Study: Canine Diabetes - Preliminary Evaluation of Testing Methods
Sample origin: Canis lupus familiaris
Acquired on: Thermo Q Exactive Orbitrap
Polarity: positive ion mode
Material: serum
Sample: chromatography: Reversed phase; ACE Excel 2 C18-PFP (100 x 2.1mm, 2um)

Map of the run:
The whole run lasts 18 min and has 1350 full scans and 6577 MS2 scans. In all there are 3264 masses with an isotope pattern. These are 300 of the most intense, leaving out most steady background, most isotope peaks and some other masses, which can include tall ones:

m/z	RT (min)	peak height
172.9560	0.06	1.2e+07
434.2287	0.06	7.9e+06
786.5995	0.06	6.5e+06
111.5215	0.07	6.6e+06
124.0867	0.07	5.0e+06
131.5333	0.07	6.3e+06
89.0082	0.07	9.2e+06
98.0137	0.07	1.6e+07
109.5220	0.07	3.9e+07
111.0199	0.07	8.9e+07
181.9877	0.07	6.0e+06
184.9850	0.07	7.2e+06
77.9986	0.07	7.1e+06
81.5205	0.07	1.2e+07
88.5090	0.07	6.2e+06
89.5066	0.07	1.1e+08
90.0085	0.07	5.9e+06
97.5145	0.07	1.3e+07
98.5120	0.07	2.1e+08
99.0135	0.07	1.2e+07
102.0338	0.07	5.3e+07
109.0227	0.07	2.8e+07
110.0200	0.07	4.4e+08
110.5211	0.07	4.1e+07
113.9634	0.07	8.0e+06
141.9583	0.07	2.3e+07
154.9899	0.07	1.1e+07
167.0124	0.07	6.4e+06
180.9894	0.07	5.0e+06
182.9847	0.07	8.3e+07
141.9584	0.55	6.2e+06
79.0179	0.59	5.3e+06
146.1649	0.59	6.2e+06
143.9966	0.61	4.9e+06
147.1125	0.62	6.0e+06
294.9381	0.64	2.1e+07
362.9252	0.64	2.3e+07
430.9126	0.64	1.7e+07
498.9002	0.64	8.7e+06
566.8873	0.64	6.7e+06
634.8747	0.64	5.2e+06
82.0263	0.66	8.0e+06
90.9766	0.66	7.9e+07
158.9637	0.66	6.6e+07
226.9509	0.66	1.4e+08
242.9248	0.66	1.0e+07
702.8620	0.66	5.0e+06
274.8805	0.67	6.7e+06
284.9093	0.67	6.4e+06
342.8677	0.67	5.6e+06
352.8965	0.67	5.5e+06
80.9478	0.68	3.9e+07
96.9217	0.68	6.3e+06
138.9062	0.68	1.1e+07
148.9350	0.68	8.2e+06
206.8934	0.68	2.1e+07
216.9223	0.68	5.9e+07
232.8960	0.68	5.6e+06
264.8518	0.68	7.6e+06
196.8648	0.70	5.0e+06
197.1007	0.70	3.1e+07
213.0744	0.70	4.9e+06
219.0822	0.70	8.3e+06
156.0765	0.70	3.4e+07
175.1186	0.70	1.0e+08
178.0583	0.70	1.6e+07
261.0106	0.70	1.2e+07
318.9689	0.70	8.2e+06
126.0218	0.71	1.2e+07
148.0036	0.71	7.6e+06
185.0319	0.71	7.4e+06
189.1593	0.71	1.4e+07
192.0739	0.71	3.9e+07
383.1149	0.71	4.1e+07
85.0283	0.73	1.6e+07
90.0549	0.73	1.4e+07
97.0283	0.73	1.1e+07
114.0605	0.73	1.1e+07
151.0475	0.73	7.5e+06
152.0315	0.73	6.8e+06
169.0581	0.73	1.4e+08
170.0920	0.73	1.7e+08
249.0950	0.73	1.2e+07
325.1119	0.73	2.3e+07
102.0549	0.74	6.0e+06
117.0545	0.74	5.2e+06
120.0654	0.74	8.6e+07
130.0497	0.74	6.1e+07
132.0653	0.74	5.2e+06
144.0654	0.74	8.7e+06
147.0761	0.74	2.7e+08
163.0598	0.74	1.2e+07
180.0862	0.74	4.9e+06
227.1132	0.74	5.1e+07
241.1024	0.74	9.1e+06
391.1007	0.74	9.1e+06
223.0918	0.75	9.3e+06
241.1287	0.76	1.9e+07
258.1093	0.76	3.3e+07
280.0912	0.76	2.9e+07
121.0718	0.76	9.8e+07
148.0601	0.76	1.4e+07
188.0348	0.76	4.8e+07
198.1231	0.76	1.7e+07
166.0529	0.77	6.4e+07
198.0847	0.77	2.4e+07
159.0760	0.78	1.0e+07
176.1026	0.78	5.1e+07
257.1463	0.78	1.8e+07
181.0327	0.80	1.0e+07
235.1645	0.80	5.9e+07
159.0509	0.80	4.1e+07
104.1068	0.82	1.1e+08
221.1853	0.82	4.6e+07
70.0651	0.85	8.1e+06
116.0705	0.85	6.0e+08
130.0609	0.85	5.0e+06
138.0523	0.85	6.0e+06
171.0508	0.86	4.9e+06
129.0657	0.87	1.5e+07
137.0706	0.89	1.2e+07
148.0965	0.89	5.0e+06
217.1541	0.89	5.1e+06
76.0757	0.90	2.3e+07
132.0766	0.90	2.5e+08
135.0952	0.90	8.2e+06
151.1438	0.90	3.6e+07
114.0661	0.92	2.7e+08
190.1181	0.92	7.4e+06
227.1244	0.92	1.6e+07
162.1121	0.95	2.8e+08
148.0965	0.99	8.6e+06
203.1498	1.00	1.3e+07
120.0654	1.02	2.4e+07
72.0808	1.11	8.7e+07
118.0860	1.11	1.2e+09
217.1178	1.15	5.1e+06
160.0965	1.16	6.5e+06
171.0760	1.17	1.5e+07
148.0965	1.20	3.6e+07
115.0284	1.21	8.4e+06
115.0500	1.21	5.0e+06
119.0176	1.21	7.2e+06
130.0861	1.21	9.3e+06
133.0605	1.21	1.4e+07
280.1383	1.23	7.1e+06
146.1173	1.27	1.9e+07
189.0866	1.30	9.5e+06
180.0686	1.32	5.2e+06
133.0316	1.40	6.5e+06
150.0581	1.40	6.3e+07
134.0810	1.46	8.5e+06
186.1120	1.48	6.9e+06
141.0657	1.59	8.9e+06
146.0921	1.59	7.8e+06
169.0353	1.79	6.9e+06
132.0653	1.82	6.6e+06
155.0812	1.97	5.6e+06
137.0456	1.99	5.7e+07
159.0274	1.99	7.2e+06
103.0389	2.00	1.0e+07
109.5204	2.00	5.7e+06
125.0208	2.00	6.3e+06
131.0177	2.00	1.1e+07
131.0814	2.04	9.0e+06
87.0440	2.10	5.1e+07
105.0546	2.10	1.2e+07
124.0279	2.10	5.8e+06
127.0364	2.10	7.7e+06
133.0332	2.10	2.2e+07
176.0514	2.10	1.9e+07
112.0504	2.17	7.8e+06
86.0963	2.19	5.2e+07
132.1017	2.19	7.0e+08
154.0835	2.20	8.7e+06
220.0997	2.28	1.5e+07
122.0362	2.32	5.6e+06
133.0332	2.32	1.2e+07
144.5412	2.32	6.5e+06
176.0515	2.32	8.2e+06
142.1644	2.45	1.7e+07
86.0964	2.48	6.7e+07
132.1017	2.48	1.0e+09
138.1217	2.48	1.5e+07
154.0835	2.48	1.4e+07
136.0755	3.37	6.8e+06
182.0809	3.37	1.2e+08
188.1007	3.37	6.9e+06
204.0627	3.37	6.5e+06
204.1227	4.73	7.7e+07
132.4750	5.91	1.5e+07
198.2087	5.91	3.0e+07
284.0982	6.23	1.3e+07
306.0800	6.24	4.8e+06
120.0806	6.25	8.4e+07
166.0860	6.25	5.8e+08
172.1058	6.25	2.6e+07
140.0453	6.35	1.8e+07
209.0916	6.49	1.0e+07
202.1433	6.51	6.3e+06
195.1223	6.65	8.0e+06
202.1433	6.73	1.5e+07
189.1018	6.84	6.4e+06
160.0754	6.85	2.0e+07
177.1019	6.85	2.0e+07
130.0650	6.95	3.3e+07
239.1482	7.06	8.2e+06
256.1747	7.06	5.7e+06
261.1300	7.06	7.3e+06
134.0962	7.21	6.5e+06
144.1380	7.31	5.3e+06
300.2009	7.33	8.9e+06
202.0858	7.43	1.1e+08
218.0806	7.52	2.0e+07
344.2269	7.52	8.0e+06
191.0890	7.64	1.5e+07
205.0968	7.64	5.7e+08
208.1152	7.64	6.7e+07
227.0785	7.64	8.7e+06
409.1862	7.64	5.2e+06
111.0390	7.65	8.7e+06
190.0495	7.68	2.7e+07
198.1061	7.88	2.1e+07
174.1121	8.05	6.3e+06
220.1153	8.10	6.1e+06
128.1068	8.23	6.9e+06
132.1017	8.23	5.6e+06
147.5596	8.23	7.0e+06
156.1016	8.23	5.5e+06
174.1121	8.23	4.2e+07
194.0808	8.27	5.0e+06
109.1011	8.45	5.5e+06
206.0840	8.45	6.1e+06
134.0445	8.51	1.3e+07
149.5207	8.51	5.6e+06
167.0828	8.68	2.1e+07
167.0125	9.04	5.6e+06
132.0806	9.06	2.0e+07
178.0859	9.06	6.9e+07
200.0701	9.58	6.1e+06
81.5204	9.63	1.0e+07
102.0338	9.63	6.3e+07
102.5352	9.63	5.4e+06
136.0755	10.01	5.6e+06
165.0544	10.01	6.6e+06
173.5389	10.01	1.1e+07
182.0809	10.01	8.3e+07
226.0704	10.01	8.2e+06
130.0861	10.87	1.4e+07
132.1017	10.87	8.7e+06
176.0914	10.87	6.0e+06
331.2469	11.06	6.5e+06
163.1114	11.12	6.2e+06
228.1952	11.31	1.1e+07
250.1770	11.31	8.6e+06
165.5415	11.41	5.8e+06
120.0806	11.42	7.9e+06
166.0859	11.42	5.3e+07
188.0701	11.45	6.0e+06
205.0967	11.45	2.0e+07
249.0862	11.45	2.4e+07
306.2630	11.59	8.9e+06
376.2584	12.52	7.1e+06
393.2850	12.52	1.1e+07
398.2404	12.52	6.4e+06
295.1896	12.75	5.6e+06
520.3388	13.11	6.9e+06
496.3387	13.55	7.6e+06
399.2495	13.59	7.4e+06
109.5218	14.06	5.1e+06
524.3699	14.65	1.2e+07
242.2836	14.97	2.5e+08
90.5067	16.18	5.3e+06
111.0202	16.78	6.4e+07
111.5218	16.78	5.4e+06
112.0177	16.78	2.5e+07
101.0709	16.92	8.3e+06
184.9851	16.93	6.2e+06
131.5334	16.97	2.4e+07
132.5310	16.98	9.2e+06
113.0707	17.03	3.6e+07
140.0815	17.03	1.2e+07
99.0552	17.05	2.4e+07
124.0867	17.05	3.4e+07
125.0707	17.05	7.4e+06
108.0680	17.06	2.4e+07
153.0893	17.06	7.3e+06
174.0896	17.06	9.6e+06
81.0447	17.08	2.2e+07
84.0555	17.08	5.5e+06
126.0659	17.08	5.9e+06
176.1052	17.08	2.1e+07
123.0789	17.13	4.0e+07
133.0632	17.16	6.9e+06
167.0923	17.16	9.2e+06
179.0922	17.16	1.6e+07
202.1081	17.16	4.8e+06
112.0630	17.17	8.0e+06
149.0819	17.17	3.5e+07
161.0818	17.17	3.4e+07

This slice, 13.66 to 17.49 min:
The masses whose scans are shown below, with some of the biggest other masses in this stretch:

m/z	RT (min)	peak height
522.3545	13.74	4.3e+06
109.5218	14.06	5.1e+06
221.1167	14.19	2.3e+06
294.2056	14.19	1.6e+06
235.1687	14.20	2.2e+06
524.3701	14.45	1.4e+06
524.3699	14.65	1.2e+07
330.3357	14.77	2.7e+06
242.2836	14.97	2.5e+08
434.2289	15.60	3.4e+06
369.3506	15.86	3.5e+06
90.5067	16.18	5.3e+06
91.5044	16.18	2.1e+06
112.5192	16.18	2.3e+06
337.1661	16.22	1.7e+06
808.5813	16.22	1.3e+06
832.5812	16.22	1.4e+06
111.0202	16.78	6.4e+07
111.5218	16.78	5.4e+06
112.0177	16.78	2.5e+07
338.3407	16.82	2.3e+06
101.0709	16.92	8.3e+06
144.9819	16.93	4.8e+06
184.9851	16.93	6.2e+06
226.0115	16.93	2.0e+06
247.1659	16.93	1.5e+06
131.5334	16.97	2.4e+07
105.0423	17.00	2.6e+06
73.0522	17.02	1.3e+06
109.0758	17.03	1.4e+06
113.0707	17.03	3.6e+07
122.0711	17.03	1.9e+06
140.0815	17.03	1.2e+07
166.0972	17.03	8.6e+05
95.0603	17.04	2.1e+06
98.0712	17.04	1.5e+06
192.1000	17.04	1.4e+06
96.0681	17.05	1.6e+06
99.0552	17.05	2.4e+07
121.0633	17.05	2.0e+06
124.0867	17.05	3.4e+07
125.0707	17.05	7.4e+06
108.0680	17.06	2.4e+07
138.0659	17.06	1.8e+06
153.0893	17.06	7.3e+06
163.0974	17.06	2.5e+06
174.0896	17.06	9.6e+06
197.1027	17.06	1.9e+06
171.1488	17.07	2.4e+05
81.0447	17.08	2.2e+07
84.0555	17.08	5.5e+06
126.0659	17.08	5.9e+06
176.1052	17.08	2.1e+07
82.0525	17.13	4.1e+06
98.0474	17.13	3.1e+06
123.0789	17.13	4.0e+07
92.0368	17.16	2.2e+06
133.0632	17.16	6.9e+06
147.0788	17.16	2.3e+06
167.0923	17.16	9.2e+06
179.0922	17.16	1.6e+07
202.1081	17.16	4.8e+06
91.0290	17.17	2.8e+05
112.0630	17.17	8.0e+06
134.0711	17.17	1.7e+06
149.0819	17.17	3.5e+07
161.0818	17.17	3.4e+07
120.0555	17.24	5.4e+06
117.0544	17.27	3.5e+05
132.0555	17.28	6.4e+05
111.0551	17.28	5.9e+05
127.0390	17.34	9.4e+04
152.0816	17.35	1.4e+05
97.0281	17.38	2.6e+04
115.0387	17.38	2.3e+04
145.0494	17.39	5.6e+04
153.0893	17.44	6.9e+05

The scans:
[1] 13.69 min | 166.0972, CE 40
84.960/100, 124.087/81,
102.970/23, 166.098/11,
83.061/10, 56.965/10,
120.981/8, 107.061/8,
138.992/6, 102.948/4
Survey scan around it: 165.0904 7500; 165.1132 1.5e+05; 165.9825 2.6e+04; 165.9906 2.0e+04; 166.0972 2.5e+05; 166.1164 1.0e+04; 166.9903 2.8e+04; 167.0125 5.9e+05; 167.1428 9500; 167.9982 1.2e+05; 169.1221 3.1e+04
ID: Best ion formula, uncertain: C8H12N3O+. The call may need more than this one scan. Much of the strong signal is not assigned to this ion.

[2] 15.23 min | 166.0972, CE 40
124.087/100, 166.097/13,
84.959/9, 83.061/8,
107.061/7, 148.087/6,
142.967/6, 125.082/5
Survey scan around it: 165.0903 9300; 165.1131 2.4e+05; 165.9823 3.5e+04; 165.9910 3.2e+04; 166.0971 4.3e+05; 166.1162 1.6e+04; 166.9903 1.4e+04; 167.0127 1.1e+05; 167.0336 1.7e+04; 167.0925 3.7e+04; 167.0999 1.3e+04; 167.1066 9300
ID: Ion C8H12N3O+, likely [M+H]+ of C8H11N3O; structure open.
Annotated peaks:
  m/z 83.061 C4H7N2+
  m/z 107.061 C6H7N2+
  m/z 124.087 C6H10N3+
  m/z 148.087 C8H10N3+
  m/z 166.097 C8H12N3O+ precursor

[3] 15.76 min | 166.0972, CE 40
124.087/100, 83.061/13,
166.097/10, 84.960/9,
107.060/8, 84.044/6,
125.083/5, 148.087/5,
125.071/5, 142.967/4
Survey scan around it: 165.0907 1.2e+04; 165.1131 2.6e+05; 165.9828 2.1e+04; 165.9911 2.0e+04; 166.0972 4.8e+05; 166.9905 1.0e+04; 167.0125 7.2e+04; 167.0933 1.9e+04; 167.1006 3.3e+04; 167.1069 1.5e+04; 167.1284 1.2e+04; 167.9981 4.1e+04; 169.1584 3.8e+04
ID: Ion C8H12N3O+, likely [M+H]+ of C8H11N3O; structure open.
Annotated peaks:
  m/z 83.061 C4H7N2+
  m/z 84.044 C4H6NO+
  m/z 107.060 C6H7N2+
  m/z 124.087 C6H10N3+
  m/z 125.071 C6H9N2O+
  m/z 148.087 C8H10N3+
  m/z 166.097 C8H12N3O+ precursor

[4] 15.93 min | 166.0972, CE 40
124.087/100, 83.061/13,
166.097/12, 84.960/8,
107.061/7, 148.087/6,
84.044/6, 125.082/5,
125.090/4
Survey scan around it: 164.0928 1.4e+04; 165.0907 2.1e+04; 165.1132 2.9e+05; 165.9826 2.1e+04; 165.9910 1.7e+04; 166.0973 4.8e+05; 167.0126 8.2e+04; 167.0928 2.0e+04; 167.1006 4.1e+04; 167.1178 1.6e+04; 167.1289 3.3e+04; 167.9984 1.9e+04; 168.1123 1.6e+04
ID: Ion C8H12N3O+, likely [M+H]+ of C8H11N3O; structure open.
Annotated peaks:
  m/z 83.061 C4H7N2+
  m/z 84.044 C4H6NO+
  m/z 107.061 C6H7N2+
  m/z 124.087 C6H10N3+
  m/z 148.087 C8H10N3+
  m/z 166.097 C8H12N3O+ precursor

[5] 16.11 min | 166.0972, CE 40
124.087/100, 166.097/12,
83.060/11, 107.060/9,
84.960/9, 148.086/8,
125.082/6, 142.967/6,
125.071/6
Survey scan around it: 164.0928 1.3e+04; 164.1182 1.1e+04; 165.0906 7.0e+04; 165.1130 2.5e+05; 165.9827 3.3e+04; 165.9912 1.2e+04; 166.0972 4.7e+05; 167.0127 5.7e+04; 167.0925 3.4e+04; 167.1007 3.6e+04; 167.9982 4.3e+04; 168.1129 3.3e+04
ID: Ion C8H12N3O+, likely [M+H]+ of C8H11N3O; structure open.
Annotated peaks:
  m/z 83.060 C4H7N2+
  m/z 107.060 C6H7N2+
  m/z 124.087 C6H10N3+
  m/z 125.071 C6H9N2O+
  m/z 148.086 C8H10N3+
  m/z 166.097 C8H12N3O+ precursor

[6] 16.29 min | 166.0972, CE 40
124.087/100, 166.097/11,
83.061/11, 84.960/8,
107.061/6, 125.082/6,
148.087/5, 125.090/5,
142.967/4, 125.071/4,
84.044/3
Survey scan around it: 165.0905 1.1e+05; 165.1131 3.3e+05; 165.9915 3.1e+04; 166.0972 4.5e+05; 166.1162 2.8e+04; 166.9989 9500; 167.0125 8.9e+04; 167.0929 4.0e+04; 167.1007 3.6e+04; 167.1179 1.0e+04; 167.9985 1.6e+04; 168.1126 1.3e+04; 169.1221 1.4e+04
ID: Ion C8H12N3O+, likely [M+H]+ of C8H11N3O; structure open.
Annotated peaks:
  m/z 83.061 C4H7N2+
  m/z 107.061 C6H7N2+
  m/z 124.087 C6H10N3+
  m/z 148.087 C8H10N3+
  m/z 166.097 C8H12N3O+ precursor

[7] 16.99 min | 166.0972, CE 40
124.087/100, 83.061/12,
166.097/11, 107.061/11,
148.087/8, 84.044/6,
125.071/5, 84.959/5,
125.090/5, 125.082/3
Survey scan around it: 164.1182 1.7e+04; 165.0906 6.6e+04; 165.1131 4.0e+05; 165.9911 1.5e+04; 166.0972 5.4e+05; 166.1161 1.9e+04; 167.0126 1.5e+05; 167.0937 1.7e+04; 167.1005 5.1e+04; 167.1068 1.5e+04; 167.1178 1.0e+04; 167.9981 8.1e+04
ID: Ion formula C8H12N3O+; adduct and structure open.
Annotated peaks:
  m/z 83.061 C4H7N2+
  m/z 84.044 C4H6NO+
  m/z 107.061 C6H7N2+
  m/z 124.087 C6H10N3+
  m/z 125.071 C6H9N2O+
  m/z 148.087 C8H10N3+
  m/z 166.097 C8H12N3O+ precursor

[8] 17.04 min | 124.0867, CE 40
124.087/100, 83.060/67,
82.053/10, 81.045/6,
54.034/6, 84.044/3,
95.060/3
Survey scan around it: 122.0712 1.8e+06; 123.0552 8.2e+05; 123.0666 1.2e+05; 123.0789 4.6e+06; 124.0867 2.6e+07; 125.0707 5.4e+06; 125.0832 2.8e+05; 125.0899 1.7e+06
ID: Ion formula C6H10N3+; adduct and structure open.
Annotated peaks:
  m/z 54.034 C3H4N+
  m/z 81.045 C4H5N2+
  m/z 83.060 C4H7N2+
  m/z 124.087 C6H10N3+ precursor

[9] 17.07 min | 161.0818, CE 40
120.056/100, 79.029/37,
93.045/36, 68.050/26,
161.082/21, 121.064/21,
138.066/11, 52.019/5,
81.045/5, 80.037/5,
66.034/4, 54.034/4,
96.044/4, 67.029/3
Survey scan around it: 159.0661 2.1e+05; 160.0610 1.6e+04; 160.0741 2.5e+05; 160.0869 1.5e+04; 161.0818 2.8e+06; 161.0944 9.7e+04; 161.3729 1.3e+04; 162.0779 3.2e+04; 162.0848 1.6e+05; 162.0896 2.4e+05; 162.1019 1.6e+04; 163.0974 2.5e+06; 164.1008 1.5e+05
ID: Ion formula C8H9N4+; adduct and structure open.
Annotated peaks:
  m/z 52.019 C3H2N+
  m/z 54.034 C3H4N+
  m/z 66.034 C4H4N+
  m/z 68.050 C4H6N+
  m/z 79.029 C4H3N2+
  m/z 81.045 C4H5N2+
  m/z 93.045 C5H5N2+
  m/z 120.056 C6H6N3+
  m/z 121.064 C6H7N3+•
  m/z 161.082 C8H9N4+ precursor

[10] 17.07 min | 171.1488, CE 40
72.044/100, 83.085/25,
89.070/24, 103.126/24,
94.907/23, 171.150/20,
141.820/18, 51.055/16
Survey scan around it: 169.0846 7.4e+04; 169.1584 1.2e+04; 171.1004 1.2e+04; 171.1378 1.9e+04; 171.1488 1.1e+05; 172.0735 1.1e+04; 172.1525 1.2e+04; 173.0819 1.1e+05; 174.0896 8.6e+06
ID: Ion C9H19N2O+, likely [M+H]+ of C9H18N2O; structure open. Class: Organic carbonic acids and derivatives.
Annotated peaks:
  m/z 72.044 C3H6NO+
  m/z 83.085 C6H11+
  m/z 89.070 C3H9N2O+
  m/z 171.150 C9H19N2O+ precursor
Ranked candidates for C9H18N2O [M+H]+:
  3-Cyclohexyl-1,1-dimethylurea, CN(C)C(=O)NC1CCCCC1 0.21
  none of these 0.79

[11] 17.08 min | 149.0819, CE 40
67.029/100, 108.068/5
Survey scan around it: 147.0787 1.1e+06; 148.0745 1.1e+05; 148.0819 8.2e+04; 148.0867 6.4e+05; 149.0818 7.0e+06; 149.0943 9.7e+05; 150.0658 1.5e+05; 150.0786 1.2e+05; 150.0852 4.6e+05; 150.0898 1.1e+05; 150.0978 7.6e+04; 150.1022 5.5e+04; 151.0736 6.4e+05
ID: Ion formula C7H9N4+; adduct and structure open.
Annotated peaks:
  m/z 67.029 C3H3N2+
Ranked candidates for C7H8N4 [M+H]+:
  (2,6-dimethylpyrimidin-4-yl)cyanamide, Cc1cc(NC#N)nc(C)n1 0.19
  (4,6-Dimethylpyrimidin-2-yl)cyanamide, Cc1cc(C)nc(NC#N)n1 0.12
  none of these 0.69

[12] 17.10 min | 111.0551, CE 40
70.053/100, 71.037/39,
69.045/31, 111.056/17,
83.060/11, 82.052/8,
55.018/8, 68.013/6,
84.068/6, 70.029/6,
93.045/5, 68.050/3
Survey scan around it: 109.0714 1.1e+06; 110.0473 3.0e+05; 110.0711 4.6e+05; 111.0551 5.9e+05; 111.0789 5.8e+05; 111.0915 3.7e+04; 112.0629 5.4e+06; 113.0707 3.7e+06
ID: Ion formula C5H7N2O+; adduct and structure open.
Annotated peaks:
  m/z 55.018 C3H3O+
  m/z 68.013 C3H2NO+
  m/z 69.045 C3H5N2+
  m/z 70.029 C3H4NO+
  m/z 83.060 C4H7N2+
  m/z 93.045 C5H5N2+
  m/z 111.056 C5H7N2O+ precursor

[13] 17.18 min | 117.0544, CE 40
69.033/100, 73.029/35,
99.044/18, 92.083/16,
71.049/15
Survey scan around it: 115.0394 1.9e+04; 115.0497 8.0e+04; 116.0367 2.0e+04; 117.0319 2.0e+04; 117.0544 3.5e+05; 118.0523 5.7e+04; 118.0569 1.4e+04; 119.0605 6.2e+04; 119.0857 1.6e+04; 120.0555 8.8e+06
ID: Ion formula C5H9O3+; adduct and structure open.
Annotated peaks:
  m/z 69.033 C4H5O+
  m/z 71.049 C4H7O+
  m/z 73.029 C3H5O2+
  m/z 99.044 C5H7O2+

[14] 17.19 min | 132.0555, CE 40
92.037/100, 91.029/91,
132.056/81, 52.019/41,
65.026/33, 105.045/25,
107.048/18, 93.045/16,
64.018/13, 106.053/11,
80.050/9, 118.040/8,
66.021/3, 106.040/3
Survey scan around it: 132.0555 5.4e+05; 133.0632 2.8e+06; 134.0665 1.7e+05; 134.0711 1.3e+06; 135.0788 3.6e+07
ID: Ion formula C7H6N3+; adduct and structure open.
Annotated peaks:
  m/z 52.019 C3H2N+
  m/z 64.018 C4H2N+
  m/z 65.026 C4H3N+•
  m/z 91.029 C5H3N2+
  m/z 92.037 C5H4N2+•
  m/z 93.045 C5H5N2+
  m/z 105.045 C6H5N2+
  m/z 106.053 C6H6N2+•
  m/z 107.048 C5H5N3+•
  m/z 118.040 C6H4N3+
  m/z 132.056 C7H6N3+ precursor

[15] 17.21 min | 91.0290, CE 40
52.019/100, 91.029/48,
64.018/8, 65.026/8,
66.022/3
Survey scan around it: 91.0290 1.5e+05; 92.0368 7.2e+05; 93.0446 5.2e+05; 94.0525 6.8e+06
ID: Best ion formula, uncertain: C5H3N2+. Possibly formed in the source.
Annotated peaks:
  m/z 52.019 C3H2N+
  m/z 64.018 C4H2N+
  m/z 91.029 C5H3N2+ precursor

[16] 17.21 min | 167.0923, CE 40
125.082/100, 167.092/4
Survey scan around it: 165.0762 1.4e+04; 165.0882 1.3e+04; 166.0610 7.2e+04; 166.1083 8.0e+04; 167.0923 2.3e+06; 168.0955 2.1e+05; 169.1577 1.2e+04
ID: Ion C7H11N4O+, likely [M+H]+ of C7H10N4O; structure open.
Annotated peaks:
  m/z 125.082 C5H9N4+
  m/z 167.092 C7H11N4O+ precursor

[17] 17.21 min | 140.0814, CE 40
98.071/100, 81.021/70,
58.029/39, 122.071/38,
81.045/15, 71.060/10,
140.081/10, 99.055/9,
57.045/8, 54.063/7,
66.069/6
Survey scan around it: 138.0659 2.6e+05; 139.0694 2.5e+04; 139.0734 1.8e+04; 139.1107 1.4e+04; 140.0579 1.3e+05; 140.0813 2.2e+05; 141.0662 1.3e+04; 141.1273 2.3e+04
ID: Ion C6H10N3O+, likely [M+H]+ of C6H9N3O; structure open.
Annotated peaks:
  m/z 57.045 C2H5N2+
  m/z 58.029 C2H4NO+
  m/z 71.060 C3H7N2+
  m/z 81.021 C4H3NO+•
  m/z 81.045 C4H5N2+
  m/z 98.071 C4H8N3+
  m/z 99.055 C4H7N2O+
  m/z 122.071 C6H8N3+
  m/z 140.081 C6H10N3O+ precursor

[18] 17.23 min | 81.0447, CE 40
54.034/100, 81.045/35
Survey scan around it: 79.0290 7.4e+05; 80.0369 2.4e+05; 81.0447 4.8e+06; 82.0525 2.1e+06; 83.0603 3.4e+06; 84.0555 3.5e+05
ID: Ion C4H5N2+, likely [M+H]+ of C4H4N2; structure open.
Annotated peaks:
  m/z 54.034 C3H4N+
  m/z 81.045 C4H5N2+ precursor
Ranked candidates for C4H4N2 [M+H]+:
  Pyrazine, c1cnccn1 0.27
  Pyrimidine, c1cncnc1 0.08
  Pyridazine, c1ccnnc1 0.07
  cyclobut-3-ene-1,2-diimine, N=c1ccc1=N 0.05
  none of these 0.53

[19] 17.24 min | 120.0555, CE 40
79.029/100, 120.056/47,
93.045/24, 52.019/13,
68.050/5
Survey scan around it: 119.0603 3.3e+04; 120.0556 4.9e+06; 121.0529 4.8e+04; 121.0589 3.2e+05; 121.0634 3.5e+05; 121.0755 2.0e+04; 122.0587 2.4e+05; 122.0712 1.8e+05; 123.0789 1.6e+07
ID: Ion formula C6H6N3+; adduct and structure open.
Annotated peaks:
  m/z 52.019 C3H2N+
  m/z 79.029 C4H3N2+
  m/z 93.045 C5H5N2+
  m/z 120.056 C6H6N3+ precursor

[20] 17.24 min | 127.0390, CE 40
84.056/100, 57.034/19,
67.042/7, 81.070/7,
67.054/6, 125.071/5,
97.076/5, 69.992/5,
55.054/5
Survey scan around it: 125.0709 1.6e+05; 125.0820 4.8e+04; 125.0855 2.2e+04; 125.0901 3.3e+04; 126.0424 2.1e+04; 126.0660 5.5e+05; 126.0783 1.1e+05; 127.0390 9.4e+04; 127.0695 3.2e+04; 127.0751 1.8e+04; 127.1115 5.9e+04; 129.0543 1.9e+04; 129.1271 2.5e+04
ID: Best ion formula, uncertain: C6H7O3+. Another ion of the same compound would help confirm this. Much of the strong signal is not assigned to this ion. The spectrum may be mixed.

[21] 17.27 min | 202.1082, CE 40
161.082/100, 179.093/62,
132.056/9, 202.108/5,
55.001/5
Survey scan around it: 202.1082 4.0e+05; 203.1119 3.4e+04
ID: Ion formula C10H12N5+; adduct and structure open.
Annotated peaks:
  m/z 132.056 C7H6N3+
  m/z 161.082 C8H9N4+
  m/z 202.108 C10H12N5+ precursor

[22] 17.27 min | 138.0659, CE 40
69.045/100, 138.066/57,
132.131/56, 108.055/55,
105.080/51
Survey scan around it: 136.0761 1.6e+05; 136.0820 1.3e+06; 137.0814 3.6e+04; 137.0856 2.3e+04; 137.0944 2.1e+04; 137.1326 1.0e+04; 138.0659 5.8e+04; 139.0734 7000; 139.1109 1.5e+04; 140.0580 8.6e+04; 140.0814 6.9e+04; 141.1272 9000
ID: Ion formula C6H8N3O+; adduct and structure open.
Annotated peaks:
  m/z 69.045 C3H5N2+
  m/z 108.055 C5H6N3+
  m/z 138.066 C6H8N3O+ precursor
Ranked candidates for C6H7N3O [M+H]+:
  1,5-dihydroimidazo[1,5-c][1,3,5]oxadiazepine, C1=COCn2cncc2N1 0.12
  none of these 0.88

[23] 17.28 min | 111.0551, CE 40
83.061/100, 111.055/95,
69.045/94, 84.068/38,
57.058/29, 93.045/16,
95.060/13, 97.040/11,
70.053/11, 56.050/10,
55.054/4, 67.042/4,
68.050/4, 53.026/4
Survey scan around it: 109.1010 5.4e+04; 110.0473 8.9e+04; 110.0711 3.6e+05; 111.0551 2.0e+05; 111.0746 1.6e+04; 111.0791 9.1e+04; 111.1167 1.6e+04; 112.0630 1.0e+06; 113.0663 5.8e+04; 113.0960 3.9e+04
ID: Ion formula C5H7N2O+; adduct and structure open.
Annotated peaks:
  m/z 55.054 C4H7+
  m/z 56.050 C3H6N+
  m/z 69.045 C3H5N2+
  m/z 83.061 C4H7N2+
  m/z 93.045 C5H5N2+
  m/z 97.040 C4H5N2O+
  m/z 111.055 C5H7N2O+ precursor
Ranked candidates:
  1-methylpyrimidin-1-ium-5-ol, C[n+]1cncc(O)c1 as [M]+ 0.08
  4-methyl-1H-pyrazin-4-ium-2-one, C[n+]1ccnc([O-])c1 as [M]+ 0.05
  none of these 0.87

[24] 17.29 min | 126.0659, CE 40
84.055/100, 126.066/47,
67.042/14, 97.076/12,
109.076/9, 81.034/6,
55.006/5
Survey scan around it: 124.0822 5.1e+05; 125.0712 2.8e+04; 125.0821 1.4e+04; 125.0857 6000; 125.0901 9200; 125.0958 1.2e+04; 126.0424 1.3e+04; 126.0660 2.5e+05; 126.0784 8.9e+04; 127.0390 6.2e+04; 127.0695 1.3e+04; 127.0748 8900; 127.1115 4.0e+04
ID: Ion C5H8N3O+, likely [M+H]+ of C5H7N3O; structure open.
Annotated peaks:
  m/z 84.055 C3H6N3+
  m/z 126.066 C5H8N3O+ precursor

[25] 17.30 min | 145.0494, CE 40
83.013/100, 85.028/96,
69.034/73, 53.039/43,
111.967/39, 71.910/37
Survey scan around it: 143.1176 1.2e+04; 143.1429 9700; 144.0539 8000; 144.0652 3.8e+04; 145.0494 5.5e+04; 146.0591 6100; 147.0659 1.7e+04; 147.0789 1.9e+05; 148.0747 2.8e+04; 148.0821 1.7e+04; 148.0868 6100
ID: Ion formula C6H9O4+; adduct and structure open.
Annotated peaks:
  m/z 53.039 C4H5+
  m/z 69.034 C4H5O+
  m/z 83.013 C4H3O2+
  m/z 85.028 C4H5O2+

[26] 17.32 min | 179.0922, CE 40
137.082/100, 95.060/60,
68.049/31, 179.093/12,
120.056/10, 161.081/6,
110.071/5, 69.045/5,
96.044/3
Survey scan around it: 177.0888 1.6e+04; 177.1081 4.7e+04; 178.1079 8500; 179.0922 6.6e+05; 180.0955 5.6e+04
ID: Ion formula C8H11N4O+; adduct and structure open.
Annotated peaks:
  m/z 68.049 C4H6N+
  m/z 69.045 C3H5N2+
  m/z 95.060 C5H7N2+
  m/z 110.071 C5H8N3+
  m/z 120.056 C6H6N3+
  m/z 137.082 C6H9N4+
  m/z 161.081 C8H9N4+
  m/z 179.093 C8H11N4O+ precursor

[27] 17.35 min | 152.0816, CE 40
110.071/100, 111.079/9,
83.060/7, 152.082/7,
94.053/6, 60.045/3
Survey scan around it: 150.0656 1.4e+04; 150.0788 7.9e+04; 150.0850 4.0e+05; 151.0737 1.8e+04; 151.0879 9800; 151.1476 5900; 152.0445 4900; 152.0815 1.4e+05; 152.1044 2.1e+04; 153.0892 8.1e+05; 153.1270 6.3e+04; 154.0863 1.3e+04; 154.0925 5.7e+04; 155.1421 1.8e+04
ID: Ion formula C7H10N3O+; adduct and structure open.
Annotated peaks:
  m/z 83.060 C4H7N2+
  m/z 110.071 C5H8N3+
  m/z 152.082 C7H10N3O+ precursor

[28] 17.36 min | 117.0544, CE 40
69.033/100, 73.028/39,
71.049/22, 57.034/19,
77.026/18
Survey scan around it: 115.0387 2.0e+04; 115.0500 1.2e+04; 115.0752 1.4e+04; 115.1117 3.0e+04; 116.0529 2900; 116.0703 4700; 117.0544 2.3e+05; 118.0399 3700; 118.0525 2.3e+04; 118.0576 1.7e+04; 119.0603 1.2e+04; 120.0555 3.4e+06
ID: Ion formula C5H9O3+; adduct and structure open.
Annotated peaks:
  m/z 57.034 C3H5O+
  m/z 69.033 C4H5O+
  m/z 71.049 C4H7O+
  m/z 73.028 C3H5O2+

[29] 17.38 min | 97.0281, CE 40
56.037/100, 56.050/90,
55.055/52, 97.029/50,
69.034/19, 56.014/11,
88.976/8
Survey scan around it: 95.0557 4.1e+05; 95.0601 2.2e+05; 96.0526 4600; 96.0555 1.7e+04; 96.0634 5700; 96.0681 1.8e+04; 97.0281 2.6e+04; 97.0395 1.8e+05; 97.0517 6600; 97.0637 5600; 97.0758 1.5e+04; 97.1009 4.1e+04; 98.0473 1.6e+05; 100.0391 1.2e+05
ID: Ion formula C5H5O2+; adduct and structure open. Another ion of the same compound would help confirm this. Much of the strong signal is not assigned to this ion. The spectrum may be mixed.

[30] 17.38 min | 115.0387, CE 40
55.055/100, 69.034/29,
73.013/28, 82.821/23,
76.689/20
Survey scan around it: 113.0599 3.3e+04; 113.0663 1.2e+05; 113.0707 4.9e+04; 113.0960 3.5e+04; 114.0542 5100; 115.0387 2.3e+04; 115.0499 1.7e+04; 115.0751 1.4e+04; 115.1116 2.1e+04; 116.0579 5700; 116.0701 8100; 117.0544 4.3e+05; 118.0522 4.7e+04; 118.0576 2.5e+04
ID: Ion C5H7O3+, likely [M+H]+ of C5H6O3; structure open. The spectrum may be mixed.
Annotated peaks:
  m/z 69.034 C4H5O+
Ranked candidates for C5H6O3 [M+H]+:
  4,5-dimethyl-1,3-dioxol-2-one, Cc1oc(=O)oc1C 0.10
  glutaric anhydride, O=C1CCCC(=O)O1 0.06
  none of these 0.84

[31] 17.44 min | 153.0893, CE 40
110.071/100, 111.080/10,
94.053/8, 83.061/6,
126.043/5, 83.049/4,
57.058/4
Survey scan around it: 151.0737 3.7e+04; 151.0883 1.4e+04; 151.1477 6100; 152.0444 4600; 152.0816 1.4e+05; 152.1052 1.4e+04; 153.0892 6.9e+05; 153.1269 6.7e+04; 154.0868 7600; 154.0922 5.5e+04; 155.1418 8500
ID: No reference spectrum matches. Formula: undetermined.

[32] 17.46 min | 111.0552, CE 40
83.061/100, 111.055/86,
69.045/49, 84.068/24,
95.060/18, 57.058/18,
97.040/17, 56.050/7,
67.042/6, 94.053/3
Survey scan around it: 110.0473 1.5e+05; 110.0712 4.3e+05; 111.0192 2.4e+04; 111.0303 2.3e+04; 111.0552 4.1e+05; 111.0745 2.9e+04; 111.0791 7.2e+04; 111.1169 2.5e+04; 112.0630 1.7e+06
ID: Ion formula C5H7N2O+; adduct and structure open.
Annotated peaks:
  m/z 56.050 C3H6N+
  m/z 69.045 C3H5N2+
  m/z 83.061 C4H7N2+
  m/z 97.040 C4H5N2O+
  m/z 111.055 C5H7N2O+ precursor
Ranked candidates:
  1-methylpyrimidin-1-ium-5-ol, C[n+]1cncc(O)c1 as [M]+ 0.08
  4-methyl-1H-pyrazin-4-ium-2-one, C[n+]1ccnc([O-])c1 as [M]+ 0.05
  none of these 0.87

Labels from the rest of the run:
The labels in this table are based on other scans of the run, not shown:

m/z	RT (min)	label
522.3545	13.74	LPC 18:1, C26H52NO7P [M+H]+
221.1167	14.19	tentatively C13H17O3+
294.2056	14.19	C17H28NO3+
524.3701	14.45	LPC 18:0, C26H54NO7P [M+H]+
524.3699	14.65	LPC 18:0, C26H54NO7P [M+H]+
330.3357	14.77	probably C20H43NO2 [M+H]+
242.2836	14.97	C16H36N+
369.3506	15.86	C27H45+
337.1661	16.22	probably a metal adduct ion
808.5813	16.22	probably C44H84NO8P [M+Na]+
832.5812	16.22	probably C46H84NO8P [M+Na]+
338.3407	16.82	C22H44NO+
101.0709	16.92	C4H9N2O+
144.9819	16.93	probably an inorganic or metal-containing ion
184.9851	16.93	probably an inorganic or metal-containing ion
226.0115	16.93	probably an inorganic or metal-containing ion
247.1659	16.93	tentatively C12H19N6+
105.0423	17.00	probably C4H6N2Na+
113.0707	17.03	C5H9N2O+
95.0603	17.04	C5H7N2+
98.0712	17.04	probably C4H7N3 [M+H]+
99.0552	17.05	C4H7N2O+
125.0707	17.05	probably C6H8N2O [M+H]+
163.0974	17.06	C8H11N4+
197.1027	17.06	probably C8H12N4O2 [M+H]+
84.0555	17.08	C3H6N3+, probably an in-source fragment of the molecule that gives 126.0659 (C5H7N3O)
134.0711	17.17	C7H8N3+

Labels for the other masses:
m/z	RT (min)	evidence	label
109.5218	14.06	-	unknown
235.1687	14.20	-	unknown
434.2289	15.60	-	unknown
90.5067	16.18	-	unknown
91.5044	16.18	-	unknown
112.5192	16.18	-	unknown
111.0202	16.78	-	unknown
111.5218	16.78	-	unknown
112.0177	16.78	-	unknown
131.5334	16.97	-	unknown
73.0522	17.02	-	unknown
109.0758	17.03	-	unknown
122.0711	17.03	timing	probably [M+H-H2O]+ of the molecule that gives 140.0815 (C6H9N3O)
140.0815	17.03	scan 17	probably C6H9N3O [M+H]+
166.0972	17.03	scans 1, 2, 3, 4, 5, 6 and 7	probably C8H11N3O [M+H]+
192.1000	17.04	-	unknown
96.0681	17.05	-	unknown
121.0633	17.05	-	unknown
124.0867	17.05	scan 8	C6H10N3+
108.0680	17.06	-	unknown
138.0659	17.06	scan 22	C6H8N3O+
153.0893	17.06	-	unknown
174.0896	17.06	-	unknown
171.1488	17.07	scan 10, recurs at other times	probably C9H18N2O [M+H]+ (perhaps background, or a peak's tail)
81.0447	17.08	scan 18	probably C4H4N2 [M+H]+
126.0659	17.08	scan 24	probably C5H7N3O [M+H]+
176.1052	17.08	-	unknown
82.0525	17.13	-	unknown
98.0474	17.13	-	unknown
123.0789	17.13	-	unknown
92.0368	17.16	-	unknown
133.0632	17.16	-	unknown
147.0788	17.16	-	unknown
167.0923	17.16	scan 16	probably C7H10N4O [M+H]+
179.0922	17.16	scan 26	C8H11N4O+
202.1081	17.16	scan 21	C10H12N5+
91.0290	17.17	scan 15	tentatively C5H3N2+
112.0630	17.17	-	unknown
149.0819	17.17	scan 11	C7H9N4+
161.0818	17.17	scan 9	C8H9N4+
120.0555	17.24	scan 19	C6H6N3+
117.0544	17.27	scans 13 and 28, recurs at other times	C5H9O3+ (perhaps background, or a peak's tail)
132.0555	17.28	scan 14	C7H6N3+
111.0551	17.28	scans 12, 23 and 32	C5H7N2O+
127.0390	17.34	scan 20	tentatively C6H7O3+ (the spectrum may be mixed)
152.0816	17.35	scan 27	C7H10N3O+
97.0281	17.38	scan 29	probably C5H5O2+ (the spectrum may be mixed)
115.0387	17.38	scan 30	probably C5H6O3 [M+H]+ (the spectrum may be mixed)
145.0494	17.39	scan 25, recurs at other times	C6H9O4+ (perhaps background, or a peak's tail)
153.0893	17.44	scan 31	unknown

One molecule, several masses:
- At 17.03 min, 2 masses probably come from one molecule, C6H9N3O: 140.0815 [M+H]+ and 122.0711 [M+H-H2O]+.
- At 17.08 min, 2 masses probably come from one molecule, C5H7N3O: 126.0659 [M+H]+ and 84.0555 fragment.